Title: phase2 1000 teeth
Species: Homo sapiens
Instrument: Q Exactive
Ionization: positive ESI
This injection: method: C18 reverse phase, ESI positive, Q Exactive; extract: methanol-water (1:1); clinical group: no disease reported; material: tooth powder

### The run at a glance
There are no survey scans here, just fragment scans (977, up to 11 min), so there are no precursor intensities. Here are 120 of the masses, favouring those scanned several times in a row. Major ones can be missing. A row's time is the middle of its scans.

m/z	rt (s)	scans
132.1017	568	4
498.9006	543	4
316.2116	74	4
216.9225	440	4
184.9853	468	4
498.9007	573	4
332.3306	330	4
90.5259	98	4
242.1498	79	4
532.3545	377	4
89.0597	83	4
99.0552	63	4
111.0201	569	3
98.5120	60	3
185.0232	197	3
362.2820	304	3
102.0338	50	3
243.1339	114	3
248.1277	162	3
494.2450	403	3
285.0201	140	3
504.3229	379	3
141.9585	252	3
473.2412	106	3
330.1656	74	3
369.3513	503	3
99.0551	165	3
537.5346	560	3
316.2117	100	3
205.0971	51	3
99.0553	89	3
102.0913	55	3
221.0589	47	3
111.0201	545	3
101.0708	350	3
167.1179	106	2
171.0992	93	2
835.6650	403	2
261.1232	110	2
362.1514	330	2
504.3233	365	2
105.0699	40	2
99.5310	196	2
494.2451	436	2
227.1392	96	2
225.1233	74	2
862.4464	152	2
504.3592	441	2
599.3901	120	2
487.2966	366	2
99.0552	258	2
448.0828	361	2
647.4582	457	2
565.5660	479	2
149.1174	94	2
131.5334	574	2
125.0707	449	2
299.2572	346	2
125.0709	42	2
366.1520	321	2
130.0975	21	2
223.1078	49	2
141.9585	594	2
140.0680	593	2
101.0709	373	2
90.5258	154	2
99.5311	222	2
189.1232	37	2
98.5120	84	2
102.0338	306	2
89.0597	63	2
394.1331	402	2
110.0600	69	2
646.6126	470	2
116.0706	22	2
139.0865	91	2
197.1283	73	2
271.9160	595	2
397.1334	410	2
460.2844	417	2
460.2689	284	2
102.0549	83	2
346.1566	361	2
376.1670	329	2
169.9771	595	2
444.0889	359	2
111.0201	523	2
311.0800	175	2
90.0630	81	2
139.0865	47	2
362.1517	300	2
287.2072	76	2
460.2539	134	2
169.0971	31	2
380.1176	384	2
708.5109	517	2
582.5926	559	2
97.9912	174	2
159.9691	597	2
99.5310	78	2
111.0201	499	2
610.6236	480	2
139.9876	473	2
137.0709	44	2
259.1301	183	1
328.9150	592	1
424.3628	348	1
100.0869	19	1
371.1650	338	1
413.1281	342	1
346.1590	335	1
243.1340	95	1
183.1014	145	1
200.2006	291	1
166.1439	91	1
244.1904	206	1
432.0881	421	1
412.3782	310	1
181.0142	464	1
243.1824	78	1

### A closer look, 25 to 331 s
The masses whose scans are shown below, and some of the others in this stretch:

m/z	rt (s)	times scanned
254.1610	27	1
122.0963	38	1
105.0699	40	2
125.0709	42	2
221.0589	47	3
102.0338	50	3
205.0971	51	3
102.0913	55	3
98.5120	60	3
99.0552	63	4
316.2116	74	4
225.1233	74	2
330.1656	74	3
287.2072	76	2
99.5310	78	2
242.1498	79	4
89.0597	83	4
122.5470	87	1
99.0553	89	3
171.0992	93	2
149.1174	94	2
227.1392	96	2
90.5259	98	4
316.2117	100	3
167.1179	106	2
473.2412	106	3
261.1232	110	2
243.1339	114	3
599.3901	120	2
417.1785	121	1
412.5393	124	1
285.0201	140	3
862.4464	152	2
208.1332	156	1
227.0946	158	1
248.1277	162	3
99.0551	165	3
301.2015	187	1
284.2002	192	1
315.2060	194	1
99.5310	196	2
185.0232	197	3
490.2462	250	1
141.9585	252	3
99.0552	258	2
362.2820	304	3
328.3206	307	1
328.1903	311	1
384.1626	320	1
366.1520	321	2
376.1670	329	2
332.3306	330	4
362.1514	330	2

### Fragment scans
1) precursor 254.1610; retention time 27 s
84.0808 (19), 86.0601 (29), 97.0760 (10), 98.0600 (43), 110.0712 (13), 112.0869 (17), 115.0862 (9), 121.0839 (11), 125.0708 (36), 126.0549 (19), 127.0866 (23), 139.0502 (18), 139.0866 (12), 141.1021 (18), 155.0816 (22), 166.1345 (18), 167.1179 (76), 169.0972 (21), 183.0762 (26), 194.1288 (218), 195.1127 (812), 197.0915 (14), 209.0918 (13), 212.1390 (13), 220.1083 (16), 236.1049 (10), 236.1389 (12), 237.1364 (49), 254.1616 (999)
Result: Composition C11H20N5O2+; not identified further. Confidence 1.00. Class: Carboxylic acids and derivatives.
Peak assignments: 254.1616: C11H20N5O2+ (precursor) | 195.1127: C10H15N2O2+ loss of CH5N3 | 194.1288: C10H16N3O+ loss of CH4N2O | 167.1179: C9H15N2O+ loss of C2H5N3O | 125.0708: C6H9N2O+ loss of C5H11N3O | 98.0600: C5H8NO+ loss of C6H12N4O

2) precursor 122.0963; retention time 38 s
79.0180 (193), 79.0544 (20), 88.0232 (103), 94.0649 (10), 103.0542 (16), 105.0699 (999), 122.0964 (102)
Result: Composition C8H12N+; not identified further. Confidence 1.00. Class: Benzene and substituted derivatives.
Peak assignments: 122.0964: C8H12N+ (precursor) | 105.0699: C8H9+ loss of NH3

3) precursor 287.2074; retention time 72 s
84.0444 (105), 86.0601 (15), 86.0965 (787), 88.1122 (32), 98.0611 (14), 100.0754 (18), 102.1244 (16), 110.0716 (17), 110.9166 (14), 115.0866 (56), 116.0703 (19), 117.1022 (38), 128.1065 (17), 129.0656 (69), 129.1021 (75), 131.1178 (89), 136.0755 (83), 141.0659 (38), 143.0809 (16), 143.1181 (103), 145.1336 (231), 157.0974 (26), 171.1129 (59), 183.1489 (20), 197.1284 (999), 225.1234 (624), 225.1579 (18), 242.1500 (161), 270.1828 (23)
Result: Ion C13H27N4O3+; neutral C13H26N4O3, RDBE 3; structure open.
Peak assignments: 242.1500: C11H20N3O3+ loss of C2H7N | 197.1284: C10H17N2O2+ loss of C3H10N2O | 171.1129: C8H15N2O2+ loss of C5H12N2O | 145.1336: C7H17N2O+ loss of C6H10N2O2 | 143.1181: C7H15N2O+ loss of C6H12N2O2 | 136.0755: C8H10NO+ | 131.1178: C6H15N2O+ loss of C7H12N2O2 | 129.1021: C6H13N2O+ loss of C7H14N2O2 | 129.0656: C5H9N2O2+ loss of C8H18N2O | 115.0866: C5H11N2O+ loss of C8H16N2O2 | 86.0965: C5H12N+ | 84.0444: C4H6NO+

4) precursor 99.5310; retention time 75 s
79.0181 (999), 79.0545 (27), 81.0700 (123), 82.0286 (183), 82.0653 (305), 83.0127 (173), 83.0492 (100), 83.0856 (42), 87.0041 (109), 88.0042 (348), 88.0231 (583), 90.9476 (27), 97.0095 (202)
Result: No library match. Formula: undetermined.

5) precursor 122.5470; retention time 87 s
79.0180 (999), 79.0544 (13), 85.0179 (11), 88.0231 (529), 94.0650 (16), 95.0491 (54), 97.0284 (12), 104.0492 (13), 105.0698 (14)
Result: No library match. Formula: undetermined.

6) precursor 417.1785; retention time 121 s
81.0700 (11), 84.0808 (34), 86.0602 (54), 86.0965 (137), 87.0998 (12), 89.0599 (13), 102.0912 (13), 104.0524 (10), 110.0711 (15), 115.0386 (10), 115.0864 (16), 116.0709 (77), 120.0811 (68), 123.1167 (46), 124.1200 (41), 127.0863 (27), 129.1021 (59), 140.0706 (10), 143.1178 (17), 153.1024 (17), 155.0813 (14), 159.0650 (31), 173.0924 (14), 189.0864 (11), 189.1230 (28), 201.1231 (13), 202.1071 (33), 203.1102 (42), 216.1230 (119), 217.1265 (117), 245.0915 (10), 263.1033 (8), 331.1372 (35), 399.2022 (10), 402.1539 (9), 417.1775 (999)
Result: Likely Brucine, COc1cc2c(cc1OC)C13CCN4CC5=CCOC6CC(=O)N2C1C6C5CC43 or a close isomer (C23H26N2O4, [M+Na]+). Another ion of the same compound would help confirm this. Confidence 0.74.
Peak assignments: 417.1775: C23H26N2NaO4+ (precursor) | 245.0915: C13H13N2O3+ loss of C10H13NaO | 216.1230: C10H18NO4+ | 202.1071: C9H16NO4+ | 201.1231: C9H17N2O3+ | 189.1230: C8H17N2O3+ | 189.0864: C7H13N2O4+ | 173.0924: C7H13N2O3+ | 159.0650: C7H11O4+ | 155.0813: C7H11N2O2+ | 153.1024: C8H13N2O+ | 143.1178: C7H15N2O+ | 140.0706: C7H10NO2+ | 129.1021: C6H13N2O+ | 127.0863: C6H11N2O+ | 123.1167: C9H15+ | 120.0811: C8H10N+ | 116.0709: C5H10NO2+ | 115.0864: C5H11N2O+ | 115.0386: C5H7O3+ | 102.0912: C5H12NO+ | 86.0965: C5H12N+ | 86.0602: C4H8NO+ | 84.0808: C5H10N+ | 81.0700: C6H9+

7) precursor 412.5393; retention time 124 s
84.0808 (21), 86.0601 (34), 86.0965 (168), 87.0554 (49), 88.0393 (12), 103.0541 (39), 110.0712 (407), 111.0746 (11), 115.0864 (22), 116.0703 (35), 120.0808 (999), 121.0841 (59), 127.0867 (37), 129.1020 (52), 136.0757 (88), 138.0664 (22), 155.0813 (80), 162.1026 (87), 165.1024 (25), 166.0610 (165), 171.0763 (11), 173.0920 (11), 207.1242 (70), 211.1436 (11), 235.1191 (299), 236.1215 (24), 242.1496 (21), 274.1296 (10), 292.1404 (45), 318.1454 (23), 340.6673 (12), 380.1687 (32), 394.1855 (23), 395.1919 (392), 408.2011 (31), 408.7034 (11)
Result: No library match. Formula: undetermined. By mass alone: 162.1026 C9H12N3+, 136.0757 C8H10NO+, 120.0808 C8H10N+, 110.0712 C5H8N3+, 86.0965 C5H12N+. Possible markers: 120.0808 (phenylalanine immonium), 110.0712 (histidine immonium), 86.0965 (leucine or isoleucine immonium).

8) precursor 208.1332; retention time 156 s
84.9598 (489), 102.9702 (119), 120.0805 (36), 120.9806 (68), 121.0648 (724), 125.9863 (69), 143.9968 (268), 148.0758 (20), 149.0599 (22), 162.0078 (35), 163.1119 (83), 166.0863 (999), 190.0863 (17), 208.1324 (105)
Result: Composition C12H18NO2+; not identified further. Confidence 0.94.
Peak assignments: 208.1324: C12H18NO2+ (precursor) | 166.0863: C9H12NO2+ loss of C3H6 | 163.1119: C11H15O+ loss of CH3NO | 121.0648: C8H9O+ loss of C4H9NO

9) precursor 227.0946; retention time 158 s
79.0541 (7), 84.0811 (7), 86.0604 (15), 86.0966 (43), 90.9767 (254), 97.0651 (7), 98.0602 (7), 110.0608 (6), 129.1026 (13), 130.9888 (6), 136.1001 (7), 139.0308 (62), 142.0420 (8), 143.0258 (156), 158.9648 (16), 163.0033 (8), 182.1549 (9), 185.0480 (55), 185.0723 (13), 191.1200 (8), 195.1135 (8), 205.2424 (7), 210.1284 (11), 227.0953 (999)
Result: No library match. Formula: undetermined. Neutral losses: C3H6 to 185.0480. By mass alone: 86.0966 C5H12N+, 86.0604 C4H8NO+. Possible markers: 86.0966 (leucine or isoleucine immonium).

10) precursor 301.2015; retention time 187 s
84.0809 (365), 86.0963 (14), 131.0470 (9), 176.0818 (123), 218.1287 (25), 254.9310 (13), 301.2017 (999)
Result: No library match. Formula candidates: C17H25N4O+ 0.61. Top candidate: [M+H]+ of C17H24N4O. Under C17H25N4O+: fragment formulas: 218.1287 C12H16N3O+, 176.0818 C9H10N3O+, 84.0809 C5H10N+.

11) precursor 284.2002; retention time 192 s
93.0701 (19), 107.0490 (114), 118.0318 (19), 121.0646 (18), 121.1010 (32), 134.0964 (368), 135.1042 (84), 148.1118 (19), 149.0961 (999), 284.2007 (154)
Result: [M+H]+ of C19H25NO; a weak lead is 2,4,6-trimethyl-N-[(3-propoxyphenyl)methyl]aniline, CCCOc1cccc(CNc2c(C)cc(C)cc2C)c1 or something close to it. Confidence 0.51. Class: Phenol ethers.
Possible structures for C19H25NO [M+H]+ (probability): 2,4,6-trimethyl-N-[(3-propoxyphenyl)methyl]aniline, CCCOc1cccc(CNc2c(C)cc(C)cc2C)c1 0.36 | 2-ethyl-6-methyl-N-[(3-propoxyphenyl)methyl]aniline, CCCOc1cccc(CNc2c(C)cccc2CC)c1 0.04 | other 0.60
Peak assignments: 284.2007: C19H26NO+ (precursor) | 149.0961: C10H13O+ loss of C9H13N | 134.0964: C9H12N+ loss of C10H14O | 107.0490: C7H7O+ loss of C12H19N

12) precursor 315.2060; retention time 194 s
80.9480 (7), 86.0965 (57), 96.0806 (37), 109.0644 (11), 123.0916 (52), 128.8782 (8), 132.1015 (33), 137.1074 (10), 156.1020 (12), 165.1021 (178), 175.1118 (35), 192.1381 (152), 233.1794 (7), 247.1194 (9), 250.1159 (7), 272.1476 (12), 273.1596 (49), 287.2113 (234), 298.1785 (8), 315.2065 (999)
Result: Composition C19H27N2O2+; not identified further. Confidence 0.96.
Peak assignments: 315.2065: C19H27N2O2+ (precursor) | 287.2113: C18H27N2O+ loss of CO | 273.1596: C16H21N2O2+ loss of C3H6 | 192.1381: C12H18NO+ loss of C7H9NO | 175.1118: C12H15O+ loss of C7H12N2O | 165.1021: C9H13N2O+ loss of C10H14O | 156.1020: C8H14NO2+ loss of C11H13N | 137.1074: C8H13N2+ loss of C11H14O2 | 132.1015: C6H14NO2+ loss of C13H13N | 123.0916: C7H11N2+ loss of C12H16O2 | 109.0644: C7H9O+ | 96.0806: C6H10N+ | 86.0965: C5H12N+

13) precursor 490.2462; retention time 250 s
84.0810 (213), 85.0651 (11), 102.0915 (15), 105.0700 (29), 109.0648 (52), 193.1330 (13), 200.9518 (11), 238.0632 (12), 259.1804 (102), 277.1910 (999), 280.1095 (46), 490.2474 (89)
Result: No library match. Formula: undetermined. By mass alone: 109.0648 C7H9O+, 84.0810 C5H10N+. Possible markers: 84.0810 (lysine or pipecolate immonium).

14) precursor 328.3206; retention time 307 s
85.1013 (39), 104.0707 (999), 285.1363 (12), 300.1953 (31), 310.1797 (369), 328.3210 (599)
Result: Composition C20H42NO2+; not identified further. Confidence 0.99.
Peak assignments: 328.3210: C20H42NO2+ (precursor) | 104.0707: C4H10NO2+

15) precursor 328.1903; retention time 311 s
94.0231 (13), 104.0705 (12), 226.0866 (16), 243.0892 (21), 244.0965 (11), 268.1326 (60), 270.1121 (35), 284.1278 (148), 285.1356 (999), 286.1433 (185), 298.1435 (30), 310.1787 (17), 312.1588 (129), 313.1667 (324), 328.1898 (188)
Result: Composition C20H26NO3+; not identified further. Confidence 0.99.
Peak assignments: 328.1898: C20H26NO3+ (precursor) | 313.1667: C19H23NO3+• | 312.1588: C19H22NO3+ loss of CH4 | 286.1433: C17H20NO3+ loss of C3H6 | 285.1356: C17H19NO3+• | 284.1278: C17H18NO3+ loss of C3H8 | 268.1326: C17H18NO2+ loss of C3H8O

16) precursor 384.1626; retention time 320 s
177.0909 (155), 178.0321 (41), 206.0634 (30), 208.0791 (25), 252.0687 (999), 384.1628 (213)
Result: Ion C22H26NO3S+, likely [M+H]+ of C22H25NO3S; structure open. Confidence 0.92.
Peak assignments: 384.1628: C22H26NO3S+ (precursor) | 252.0687: C12H14NO3S+ loss of C10H12 | 178.0321: C9H8NOS+ | 177.0909: C11H13O2+

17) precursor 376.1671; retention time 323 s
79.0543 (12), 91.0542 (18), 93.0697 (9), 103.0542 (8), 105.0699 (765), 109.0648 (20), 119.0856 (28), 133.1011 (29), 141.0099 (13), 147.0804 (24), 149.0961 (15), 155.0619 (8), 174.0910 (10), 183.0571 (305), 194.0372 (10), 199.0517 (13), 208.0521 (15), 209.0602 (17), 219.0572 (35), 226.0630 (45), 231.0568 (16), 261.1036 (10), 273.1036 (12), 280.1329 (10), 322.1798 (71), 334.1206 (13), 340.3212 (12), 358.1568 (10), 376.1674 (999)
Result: Composition C21H27ClNO3+; not identified further. Confidence 0.92. Class: Prenol lipids.
Peak assignments: 376.1674: C21H27ClNO3+ (precursor) | 322.1798: C21H24NO2+ | 226.0630: C11H13ClNO2+ loss of C10H14O | 219.0572: C13H12ClO+ loss of C8H15NO2 | 183.0571: C10H12ClO+ loss of C11H15NO2 | 105.0699: C8H9+

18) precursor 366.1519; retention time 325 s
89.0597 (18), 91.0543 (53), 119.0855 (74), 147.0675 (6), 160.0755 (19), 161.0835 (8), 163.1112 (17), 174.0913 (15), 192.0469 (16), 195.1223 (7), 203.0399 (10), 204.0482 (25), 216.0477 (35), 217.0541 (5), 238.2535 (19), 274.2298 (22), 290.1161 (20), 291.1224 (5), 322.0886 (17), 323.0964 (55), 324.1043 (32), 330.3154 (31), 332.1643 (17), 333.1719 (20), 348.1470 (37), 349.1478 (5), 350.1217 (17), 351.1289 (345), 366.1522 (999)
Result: Composition C22H24NO2S+; not identified further. Another ion of the same compound would help confirm this. Confidence 0.93.
Peak assignments: 366.1522: C22H24NO2S+ (precursor) | 351.1289: C21H21NO2S+• | 350.1217: C21H20NO2S+ loss of CH4 | 332.1643: C22H22NO2+ loss of H2S | 324.1043: C19H18NO2S+ loss of C3H6 | 323.0964: C19H17NO2S+• | 322.0886: C19H16NO2S+ loss of C3H8 | 290.1161: C19H16NO2+ loss of C3H8S | 216.0477: C12H10NOS+ loss of C10H14O | 204.0482: C11H10NOS+ loss of C11H14O | 192.0469: C10H10NOS+ loss of C12H14O | 174.0913: C11H12NO+ loss of C11H12OS | 163.1112: C11H15O+ | 160.0755: C10H10NO+ | 119.0855: C9H11+ | 91.0543: C7H7+

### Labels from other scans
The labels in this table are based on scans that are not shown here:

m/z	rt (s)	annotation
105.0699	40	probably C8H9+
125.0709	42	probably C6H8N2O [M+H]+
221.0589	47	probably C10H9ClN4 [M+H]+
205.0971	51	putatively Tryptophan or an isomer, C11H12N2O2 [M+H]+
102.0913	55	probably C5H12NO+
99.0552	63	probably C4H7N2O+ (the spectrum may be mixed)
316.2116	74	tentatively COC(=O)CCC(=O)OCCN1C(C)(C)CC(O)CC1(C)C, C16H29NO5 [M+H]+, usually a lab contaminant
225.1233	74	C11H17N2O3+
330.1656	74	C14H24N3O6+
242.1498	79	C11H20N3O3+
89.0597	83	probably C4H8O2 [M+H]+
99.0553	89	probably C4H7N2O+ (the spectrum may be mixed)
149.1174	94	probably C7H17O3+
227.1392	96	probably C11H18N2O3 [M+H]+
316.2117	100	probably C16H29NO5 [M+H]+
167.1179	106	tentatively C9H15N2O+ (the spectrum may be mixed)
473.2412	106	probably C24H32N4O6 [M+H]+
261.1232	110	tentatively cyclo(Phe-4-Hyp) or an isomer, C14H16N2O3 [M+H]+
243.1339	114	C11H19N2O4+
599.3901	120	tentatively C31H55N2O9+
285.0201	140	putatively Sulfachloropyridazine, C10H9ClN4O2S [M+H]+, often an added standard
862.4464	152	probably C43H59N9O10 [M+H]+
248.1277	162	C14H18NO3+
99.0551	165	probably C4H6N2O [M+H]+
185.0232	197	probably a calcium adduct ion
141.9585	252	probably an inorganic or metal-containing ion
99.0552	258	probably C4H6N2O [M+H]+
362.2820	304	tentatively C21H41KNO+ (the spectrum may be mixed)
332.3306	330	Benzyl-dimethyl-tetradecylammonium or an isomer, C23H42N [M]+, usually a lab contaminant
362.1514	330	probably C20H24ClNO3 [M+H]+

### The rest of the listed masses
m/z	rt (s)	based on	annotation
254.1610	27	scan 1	C11H20N5O2+
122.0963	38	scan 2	C8H12N+
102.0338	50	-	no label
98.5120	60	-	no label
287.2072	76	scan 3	C13H27N4O3+
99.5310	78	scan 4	no label
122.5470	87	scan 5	no label
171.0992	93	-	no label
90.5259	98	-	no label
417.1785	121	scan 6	likely Brucine or an isomer, C23H26N2O4 [M+Na]+
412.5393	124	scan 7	no label
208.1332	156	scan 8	C12H18NO2+
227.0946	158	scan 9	no label
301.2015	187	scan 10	no label
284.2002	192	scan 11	tentatively 2,4,6-trimethyl-N-[(3-propoxyphenyl)methyl]aniline or an isomer, C19H25NO [M+H]+
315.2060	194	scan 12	C19H27N2O2+
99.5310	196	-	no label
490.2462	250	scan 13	no label
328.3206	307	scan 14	C20H42NO2+
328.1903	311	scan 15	C20H26NO3+
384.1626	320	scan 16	probably C22H25NO3S [M+H]+
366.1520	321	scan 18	probably C22H24NO2S+
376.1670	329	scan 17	C21H27ClNO3+